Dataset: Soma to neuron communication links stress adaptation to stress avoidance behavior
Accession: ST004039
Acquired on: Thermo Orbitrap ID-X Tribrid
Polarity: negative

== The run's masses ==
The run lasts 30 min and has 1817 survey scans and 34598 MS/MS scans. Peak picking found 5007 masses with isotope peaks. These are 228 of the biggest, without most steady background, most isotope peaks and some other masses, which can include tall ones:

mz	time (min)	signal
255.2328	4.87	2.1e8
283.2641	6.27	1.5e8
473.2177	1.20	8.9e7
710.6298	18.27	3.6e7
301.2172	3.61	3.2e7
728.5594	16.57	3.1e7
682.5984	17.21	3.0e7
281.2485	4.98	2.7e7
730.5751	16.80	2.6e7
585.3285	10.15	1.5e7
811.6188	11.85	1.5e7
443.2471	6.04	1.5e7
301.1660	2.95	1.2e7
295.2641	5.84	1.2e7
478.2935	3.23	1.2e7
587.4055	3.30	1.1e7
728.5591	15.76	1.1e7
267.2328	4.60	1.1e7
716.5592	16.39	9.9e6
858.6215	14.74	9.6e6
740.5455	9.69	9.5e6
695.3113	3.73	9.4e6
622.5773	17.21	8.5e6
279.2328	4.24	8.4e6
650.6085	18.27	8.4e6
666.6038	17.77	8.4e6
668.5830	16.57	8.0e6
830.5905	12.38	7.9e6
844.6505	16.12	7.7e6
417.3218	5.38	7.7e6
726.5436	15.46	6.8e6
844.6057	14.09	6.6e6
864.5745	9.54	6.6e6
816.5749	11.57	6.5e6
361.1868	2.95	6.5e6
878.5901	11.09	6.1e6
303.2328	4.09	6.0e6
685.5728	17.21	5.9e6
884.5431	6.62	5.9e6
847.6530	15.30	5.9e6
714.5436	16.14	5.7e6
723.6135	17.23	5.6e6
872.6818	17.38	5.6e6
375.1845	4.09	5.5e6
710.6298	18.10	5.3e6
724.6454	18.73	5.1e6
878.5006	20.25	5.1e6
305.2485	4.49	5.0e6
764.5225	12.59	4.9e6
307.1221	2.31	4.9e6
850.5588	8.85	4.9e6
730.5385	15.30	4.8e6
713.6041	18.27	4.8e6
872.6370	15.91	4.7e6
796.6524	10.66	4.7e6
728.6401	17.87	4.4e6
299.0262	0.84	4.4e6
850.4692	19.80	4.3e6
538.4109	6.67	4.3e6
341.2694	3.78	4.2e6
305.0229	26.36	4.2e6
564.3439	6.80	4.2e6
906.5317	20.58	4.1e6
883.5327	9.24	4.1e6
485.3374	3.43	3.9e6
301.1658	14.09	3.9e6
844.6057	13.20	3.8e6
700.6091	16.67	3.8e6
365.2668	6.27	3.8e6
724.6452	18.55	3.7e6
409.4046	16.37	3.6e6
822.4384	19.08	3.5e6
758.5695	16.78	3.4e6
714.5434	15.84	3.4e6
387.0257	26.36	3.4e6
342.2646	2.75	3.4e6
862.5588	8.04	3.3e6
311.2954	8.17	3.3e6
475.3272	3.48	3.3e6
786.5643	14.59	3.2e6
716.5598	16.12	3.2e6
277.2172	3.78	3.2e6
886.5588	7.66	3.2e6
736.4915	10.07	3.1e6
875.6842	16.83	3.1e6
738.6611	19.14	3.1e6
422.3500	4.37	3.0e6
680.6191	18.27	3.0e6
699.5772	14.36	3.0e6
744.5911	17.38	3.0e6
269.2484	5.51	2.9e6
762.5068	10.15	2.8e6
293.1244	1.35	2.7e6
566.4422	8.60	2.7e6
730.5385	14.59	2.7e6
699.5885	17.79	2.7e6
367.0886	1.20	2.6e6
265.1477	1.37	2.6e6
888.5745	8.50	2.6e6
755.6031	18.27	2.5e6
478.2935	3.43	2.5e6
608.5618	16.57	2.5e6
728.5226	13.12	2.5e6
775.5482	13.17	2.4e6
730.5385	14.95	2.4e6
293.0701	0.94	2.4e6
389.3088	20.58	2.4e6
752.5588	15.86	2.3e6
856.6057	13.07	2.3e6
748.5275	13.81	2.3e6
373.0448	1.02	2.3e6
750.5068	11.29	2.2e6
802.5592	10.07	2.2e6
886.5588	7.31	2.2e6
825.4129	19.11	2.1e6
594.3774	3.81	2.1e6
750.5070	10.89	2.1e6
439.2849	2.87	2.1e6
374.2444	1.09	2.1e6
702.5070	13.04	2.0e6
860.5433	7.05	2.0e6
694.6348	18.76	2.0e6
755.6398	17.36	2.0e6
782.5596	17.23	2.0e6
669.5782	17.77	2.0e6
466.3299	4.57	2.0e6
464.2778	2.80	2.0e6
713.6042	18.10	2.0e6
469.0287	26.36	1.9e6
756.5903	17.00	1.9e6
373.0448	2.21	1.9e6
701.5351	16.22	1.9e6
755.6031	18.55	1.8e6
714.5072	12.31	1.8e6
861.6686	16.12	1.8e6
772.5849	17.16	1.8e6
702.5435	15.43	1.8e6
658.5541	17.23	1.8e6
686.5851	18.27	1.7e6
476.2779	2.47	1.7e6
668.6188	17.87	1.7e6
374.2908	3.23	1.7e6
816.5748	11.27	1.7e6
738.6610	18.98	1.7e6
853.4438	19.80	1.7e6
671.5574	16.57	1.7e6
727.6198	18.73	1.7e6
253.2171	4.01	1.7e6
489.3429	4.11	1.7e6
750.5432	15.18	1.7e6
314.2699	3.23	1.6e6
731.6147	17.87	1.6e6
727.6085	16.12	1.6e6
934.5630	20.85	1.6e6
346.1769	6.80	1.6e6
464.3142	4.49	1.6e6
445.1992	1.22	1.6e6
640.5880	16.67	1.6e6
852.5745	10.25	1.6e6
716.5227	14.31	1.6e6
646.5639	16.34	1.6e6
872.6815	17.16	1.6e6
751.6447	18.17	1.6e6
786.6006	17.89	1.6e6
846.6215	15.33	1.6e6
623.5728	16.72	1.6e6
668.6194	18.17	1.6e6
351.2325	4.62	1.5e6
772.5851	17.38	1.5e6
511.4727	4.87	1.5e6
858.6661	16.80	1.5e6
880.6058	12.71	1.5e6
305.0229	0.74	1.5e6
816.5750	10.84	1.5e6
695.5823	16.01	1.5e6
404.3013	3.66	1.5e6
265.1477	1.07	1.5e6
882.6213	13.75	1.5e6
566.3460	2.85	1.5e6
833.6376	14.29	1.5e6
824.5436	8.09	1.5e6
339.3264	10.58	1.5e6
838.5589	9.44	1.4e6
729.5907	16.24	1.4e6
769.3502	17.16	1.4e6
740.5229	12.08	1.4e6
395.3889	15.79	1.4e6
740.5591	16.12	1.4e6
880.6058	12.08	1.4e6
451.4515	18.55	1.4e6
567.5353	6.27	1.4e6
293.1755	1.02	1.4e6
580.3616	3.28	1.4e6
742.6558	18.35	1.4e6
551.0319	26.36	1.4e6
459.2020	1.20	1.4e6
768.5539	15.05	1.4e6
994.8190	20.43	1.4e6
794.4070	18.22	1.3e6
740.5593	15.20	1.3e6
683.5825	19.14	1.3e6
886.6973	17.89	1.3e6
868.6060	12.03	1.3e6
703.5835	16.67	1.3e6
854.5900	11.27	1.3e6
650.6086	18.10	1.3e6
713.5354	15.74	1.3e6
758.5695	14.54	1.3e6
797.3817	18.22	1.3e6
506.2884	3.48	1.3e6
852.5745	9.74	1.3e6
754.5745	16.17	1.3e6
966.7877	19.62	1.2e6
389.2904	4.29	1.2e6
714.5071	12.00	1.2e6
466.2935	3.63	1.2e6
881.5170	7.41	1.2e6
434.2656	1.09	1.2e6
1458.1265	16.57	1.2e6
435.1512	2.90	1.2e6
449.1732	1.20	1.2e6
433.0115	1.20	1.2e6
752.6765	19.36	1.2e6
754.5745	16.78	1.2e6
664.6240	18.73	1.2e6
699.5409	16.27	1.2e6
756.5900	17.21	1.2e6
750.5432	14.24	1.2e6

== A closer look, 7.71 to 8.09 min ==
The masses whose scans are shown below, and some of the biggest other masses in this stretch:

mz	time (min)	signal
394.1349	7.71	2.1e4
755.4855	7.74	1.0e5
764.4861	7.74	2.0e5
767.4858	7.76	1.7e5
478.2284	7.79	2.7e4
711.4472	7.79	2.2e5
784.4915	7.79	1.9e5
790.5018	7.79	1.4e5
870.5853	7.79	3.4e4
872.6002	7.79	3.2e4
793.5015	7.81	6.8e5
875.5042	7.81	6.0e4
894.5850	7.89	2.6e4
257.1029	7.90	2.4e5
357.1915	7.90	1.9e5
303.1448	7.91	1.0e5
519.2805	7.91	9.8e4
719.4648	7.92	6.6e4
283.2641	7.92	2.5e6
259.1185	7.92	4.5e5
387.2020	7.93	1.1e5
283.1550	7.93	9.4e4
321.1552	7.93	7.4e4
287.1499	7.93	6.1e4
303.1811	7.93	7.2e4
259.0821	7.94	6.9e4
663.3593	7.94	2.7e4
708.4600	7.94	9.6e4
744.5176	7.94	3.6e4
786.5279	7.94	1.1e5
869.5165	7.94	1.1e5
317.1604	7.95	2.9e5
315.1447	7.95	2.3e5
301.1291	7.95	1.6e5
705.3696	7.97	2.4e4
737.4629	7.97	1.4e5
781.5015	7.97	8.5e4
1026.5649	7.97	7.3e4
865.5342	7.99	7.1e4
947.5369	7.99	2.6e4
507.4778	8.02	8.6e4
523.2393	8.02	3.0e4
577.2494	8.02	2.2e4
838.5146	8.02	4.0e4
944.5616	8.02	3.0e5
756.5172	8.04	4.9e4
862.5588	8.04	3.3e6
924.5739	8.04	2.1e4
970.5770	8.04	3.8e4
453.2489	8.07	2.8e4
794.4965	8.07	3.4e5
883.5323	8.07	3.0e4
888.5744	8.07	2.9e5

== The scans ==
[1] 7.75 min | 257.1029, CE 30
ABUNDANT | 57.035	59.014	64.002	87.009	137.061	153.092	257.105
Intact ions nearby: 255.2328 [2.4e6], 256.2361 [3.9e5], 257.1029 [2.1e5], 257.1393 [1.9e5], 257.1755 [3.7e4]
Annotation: The ion is C12H17O6-. Estimated probability 0.99.
Peak assignments: 257.105 C12H17O6- precursor; 153.092 C9H13O2- loss of C3H4O4; 137.061 C8H9O2- loss of C4H8O4; 87.009 C3H3O3- loss of C9H14O3; 59.014 C2H3O2- loss of C10H14O4; 57.035 C3H5O-

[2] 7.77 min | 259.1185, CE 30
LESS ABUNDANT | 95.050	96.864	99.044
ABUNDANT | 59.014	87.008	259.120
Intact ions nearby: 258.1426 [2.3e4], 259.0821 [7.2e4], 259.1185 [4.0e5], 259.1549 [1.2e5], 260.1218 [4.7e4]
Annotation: The ion is C12H19O6-. Estimated probability 0.96.
Peak assignments: 259.120 C12H19O6- precursor; 99.044 C5H7O2- loss of C7H12O4; 95.050 C6H7O- loss of C6H12O5; 87.008 C3H3O3- loss of C9H16O3; 59.014 C2H3O2-
Possible structures for C12H20O6 [M-H]- (probability): 8-[(2S,4S)-2,4-dihydroxy-3-oxooxolan-2-yl]octanoic acid, O=C(O)CCCCCCCC1(O)OCC(O)C1=O 0.09; 6-prop-2-enoxy-6-prop-2-enylcyclohexane-1,2,3,4,5-pentol, C=CCOC1(CC=C)C(O)C(O)C(O)C(O)C1O 0.04; something else 0.87

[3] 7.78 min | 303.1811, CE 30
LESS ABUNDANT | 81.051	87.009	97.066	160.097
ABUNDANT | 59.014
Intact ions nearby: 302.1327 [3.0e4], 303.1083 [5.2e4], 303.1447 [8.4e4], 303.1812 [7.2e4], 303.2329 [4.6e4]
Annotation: The ion is C15H27O6-. Estimated probability 0.90.
Peak assignments: 97.066 C6H9O-; 87.009 C3H3O3-; 59.014 C2H3O2-

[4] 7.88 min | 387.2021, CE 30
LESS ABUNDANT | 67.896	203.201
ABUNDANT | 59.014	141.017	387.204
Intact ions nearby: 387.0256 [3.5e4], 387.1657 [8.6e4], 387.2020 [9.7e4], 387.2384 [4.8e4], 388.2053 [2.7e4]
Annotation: Best ion formula, uncertain: C19H31O8-. This scan alone may not settle the call. The spectrum may be mixed.

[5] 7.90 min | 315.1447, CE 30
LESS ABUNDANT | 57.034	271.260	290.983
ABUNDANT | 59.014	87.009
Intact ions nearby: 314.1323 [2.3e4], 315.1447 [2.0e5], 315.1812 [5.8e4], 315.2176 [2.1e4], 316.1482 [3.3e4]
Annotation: Best ion formula, uncertain: C15H23O7-. Estimated probability 0.57.
Peak assignments: 87.009 C3H3O3-; 59.014 C2H3O2-; 57.034 C3H5O-

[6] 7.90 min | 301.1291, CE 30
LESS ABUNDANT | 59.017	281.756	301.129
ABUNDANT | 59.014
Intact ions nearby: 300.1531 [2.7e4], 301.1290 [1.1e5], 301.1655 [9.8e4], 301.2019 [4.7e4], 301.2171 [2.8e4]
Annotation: The ion is C14H21O7-. This scan alone may not settle the call. Estimated probability 0.96. The spectrum may be mixed.
Peak assignments: 301.129 C14H21O7- precursor; 59.014 C2H3O2-

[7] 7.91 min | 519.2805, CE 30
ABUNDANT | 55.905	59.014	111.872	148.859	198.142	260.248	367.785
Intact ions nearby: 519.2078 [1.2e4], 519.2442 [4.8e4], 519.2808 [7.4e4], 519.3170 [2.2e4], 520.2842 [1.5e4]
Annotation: Best ion formula, uncertain: C25H43O11-. Another ion of the same compound would help confirm this. Some main peaks are unassigned, so the spectrum may be mixed. The spectrum may be mixed.

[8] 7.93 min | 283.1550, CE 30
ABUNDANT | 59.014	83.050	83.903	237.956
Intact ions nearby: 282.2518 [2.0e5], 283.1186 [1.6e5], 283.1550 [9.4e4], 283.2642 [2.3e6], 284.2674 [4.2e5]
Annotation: The ion is C15H23O5-. Estimated probability 0.90.
Peak assignments: 83.050 C5H7O-; 59.014 C2H3O2-

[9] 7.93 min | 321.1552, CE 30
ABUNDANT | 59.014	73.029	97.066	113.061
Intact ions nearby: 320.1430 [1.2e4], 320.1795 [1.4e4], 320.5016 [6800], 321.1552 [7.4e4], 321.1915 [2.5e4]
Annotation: Best ion formula, uncertain: C14H25O8-. This scan alone may not settle the call. Estimated probability 0.90.
Peak assignments: 113.061 C6H9O2-; 97.066 C6H9O-; 73.029 C3H5O2-; 59.014 C2H3O2-

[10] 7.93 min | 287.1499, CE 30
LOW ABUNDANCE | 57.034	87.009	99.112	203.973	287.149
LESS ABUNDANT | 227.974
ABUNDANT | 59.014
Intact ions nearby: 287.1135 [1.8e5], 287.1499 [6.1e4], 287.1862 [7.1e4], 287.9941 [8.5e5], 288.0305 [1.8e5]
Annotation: Best ion formula, uncertain: C14H23O6-. Estimated probability 0.57. The spectrum may be mixed.
Peak assignments: 287.149 C14H23O6- precursor; 87.009 C3H3O3-; 59.014 C2H3O2-; 57.034 C3H5O-

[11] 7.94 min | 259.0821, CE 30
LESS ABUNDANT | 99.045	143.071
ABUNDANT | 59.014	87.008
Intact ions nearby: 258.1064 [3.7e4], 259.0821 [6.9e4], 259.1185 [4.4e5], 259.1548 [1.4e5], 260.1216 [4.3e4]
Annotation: The ion is C11H15O7-. Estimated probability 0.99.
Peak assignments: 143.071 C7H11O3- loss of C4H4O4; 99.045 C5H7O2- loss of C6H8O5; 87.008 C3H3O3- loss of C8H12O4; 59.014 C2H3O2-

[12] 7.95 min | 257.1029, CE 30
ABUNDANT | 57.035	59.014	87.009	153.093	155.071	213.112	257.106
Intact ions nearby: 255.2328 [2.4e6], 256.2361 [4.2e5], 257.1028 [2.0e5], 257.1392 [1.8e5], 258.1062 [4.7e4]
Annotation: The ion is C12H17O6-. Estimated probability 0.99.
Peak assignments: 155.071 C8H11O3- loss of C4H6O3; 153.093 C9H13O2- loss of C3H4O4; 87.009 C3H3O3- loss of C9H14O3; 59.014 C2H3O2- loss of C10H14O4; 57.035 C3H5O-

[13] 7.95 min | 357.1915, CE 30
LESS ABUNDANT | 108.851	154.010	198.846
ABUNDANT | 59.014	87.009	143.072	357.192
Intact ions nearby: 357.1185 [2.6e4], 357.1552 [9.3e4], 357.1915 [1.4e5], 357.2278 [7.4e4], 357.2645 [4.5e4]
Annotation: The ion is C18H29O7-. Estimated probability 0.99.
Peak assignments: 357.192 C18H29O7- precursor; 143.072 C7H11O3-; 87.009 C3H3O3-; 59.014 C2H3O2-

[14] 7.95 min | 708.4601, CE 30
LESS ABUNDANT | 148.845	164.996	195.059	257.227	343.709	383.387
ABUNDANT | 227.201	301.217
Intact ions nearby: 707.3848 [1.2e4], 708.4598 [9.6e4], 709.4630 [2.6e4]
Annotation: Ion C39H67NO8P-, likely [M-H]- of C39H68NO8P; structure open. Estimated probability 0.96. Likely class: Glycerophospholipids.
Peak assignments: 301.217 C20H29O2-; 257.227 C19H29-; 227.201 C14H27O2-; 164.996 C4H6O5P-

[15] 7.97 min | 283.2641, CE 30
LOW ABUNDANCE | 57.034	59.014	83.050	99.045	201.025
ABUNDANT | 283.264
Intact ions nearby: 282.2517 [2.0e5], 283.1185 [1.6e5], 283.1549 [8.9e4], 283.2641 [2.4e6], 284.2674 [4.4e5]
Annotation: The ion is C18H35O2-. Estimated probability 0.99. Likely class: Fatty Acyls. Possibly formed in the source.
Peak assignments: 283.264 C18H35O2- precursor; 99.045 C5H7O2- loss of C13H28; 83.050 C5H7O-; 59.014 C2H3O2-; 57.034 C3H5O-

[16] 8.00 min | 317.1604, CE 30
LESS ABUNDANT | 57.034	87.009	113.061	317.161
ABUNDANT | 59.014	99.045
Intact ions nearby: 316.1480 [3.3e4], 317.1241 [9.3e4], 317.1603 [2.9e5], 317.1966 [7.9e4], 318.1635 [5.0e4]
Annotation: The ion is C15H25O7-. Estimated probability 0.92.
Peak assignments: 317.161 C15H25O7- precursor; 113.061 C6H9O2-; 99.045 C5H7O2-; 87.009 C3H3O3-; 59.014 C2H3O2-; 57.034 C3H5O-

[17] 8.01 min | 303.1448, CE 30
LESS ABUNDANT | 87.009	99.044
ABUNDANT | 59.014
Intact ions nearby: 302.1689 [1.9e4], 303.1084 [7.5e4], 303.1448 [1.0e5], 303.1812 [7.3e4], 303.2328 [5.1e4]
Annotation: The ion is C14H23O7-. Estimated probability 0.98.
Peak assignments: 99.044 C5H7O2-; 87.009 C3H3O3-; 59.014 C2H3O2-

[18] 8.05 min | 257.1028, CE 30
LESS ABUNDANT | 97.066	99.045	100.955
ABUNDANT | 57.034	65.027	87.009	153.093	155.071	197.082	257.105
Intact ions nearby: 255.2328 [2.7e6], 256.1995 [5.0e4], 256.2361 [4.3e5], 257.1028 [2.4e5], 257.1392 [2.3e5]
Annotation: The ion is C12H17O6-. Estimated probability 0.91.
Peak assignments: 257.105 C12H17O6- precursor; 197.082 C10H13O4- loss of C2H4O2; 155.071 C8H11O3- loss of C4H6O3; 153.093 C9H13O2- loss of C3H4O4; 99.045 C5H7O2- loss of C7H10O4; 97.066 C6H9O- loss of C6H8O5; 87.009 C3H3O3- loss of C9H14O3; 57.034 C3H5O-

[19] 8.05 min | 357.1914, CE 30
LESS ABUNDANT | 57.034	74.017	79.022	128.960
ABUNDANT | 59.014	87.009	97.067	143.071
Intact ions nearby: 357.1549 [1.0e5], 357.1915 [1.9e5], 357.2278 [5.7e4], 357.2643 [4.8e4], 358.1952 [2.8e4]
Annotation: The ion is C18H29O7-. Estimated probability 0.99.
Peak assignments: 143.071 C7H11O3-; 97.067 C6H9O-; 87.009 C3H3O3-; 59.014 C2H3O2-; 57.034 C3H5O-

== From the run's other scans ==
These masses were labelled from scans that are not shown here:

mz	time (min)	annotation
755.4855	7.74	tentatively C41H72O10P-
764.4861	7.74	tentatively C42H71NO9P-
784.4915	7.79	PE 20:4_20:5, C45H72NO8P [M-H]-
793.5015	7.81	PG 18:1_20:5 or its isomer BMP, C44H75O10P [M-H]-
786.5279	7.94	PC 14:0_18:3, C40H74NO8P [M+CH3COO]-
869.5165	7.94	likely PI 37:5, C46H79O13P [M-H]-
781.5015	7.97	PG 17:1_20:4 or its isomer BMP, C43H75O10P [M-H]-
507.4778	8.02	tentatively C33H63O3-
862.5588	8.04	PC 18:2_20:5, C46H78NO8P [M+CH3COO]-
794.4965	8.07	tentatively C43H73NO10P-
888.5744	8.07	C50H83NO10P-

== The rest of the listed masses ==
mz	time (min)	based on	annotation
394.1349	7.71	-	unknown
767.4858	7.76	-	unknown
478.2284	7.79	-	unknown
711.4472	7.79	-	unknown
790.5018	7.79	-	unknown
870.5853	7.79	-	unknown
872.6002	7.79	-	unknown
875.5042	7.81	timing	probably [M-H+CH3COONa]- of the molecule that gives 793.5015 (PG 18:1_20:5 or its isomer BMP)
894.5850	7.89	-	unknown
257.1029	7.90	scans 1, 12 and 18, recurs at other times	C12H17O6- (perhaps background, or a peak's tail)
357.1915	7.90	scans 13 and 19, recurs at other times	C18H29O7- (perhaps background, or a peak's tail)
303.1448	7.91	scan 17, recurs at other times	C14H23O7- (perhaps background, or a peak's tail)
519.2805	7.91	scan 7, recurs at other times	tentatively C25H43O11- (the spectrum may be mixed) (perhaps background, or a peak's tail)
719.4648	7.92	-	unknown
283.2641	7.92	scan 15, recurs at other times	C18H35O2- (perhaps background, or a peak's tail)
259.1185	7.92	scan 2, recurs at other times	C12H19O6- (perhaps background, or a peak's tail)
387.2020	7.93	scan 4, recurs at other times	tentatively C19H31O8- (the spectrum may be mixed) (perhaps background, or a peak's tail)
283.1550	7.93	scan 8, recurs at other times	C15H23O5- (perhaps background, or a peak's tail)
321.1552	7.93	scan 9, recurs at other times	tentatively C14H25O8- (perhaps background, or a peak's tail)
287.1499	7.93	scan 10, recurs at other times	tentatively C14H23O6- (the spectrum may be mixed) (perhaps background, or a peak's tail)
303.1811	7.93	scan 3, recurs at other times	C15H27O6- (perhaps background, or a peak's tail)
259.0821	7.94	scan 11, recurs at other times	C11H15O7- (perhaps background, or a peak's tail)
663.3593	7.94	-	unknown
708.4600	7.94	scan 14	probably C39H68NO8P [M-H]-
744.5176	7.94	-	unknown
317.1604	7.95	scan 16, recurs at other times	C15H25O7- (perhaps background, or a peak's tail)
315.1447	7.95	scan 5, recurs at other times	tentatively C15H23O7- (perhaps background, or a peak's tail)
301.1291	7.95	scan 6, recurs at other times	probably C14H21O7- (the spectrum may be mixed) (perhaps background, or a peak's tail)
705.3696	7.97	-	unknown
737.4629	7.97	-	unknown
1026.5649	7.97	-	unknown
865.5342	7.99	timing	probably [M+NO3]- of the molecule that gives 862.5588 (PC 18:2_20:5)
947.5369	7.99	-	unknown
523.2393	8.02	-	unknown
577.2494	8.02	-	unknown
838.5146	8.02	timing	probably [M+Cl]- of the molecule that gives 862.5588 (PC 18:2_20:5)
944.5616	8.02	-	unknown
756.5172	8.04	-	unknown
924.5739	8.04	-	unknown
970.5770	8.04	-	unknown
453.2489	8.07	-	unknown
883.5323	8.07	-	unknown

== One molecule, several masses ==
- At 7.81 min, 2 masses probably come from one molecule, PG 18:1_20:5 or its isomer BMP (C44H75O10P): 793.5015 [M-H]- and 875.5042 [M-H+CH3COONa]-.
- At 8.04 min, 3 masses probably come from one molecule, PC 18:2_20:5 (C46H78NO8P): 862.5588 [M+CH3COO]-, 838.5146 [M+Cl]- and 865.5342 [M+NO3]-.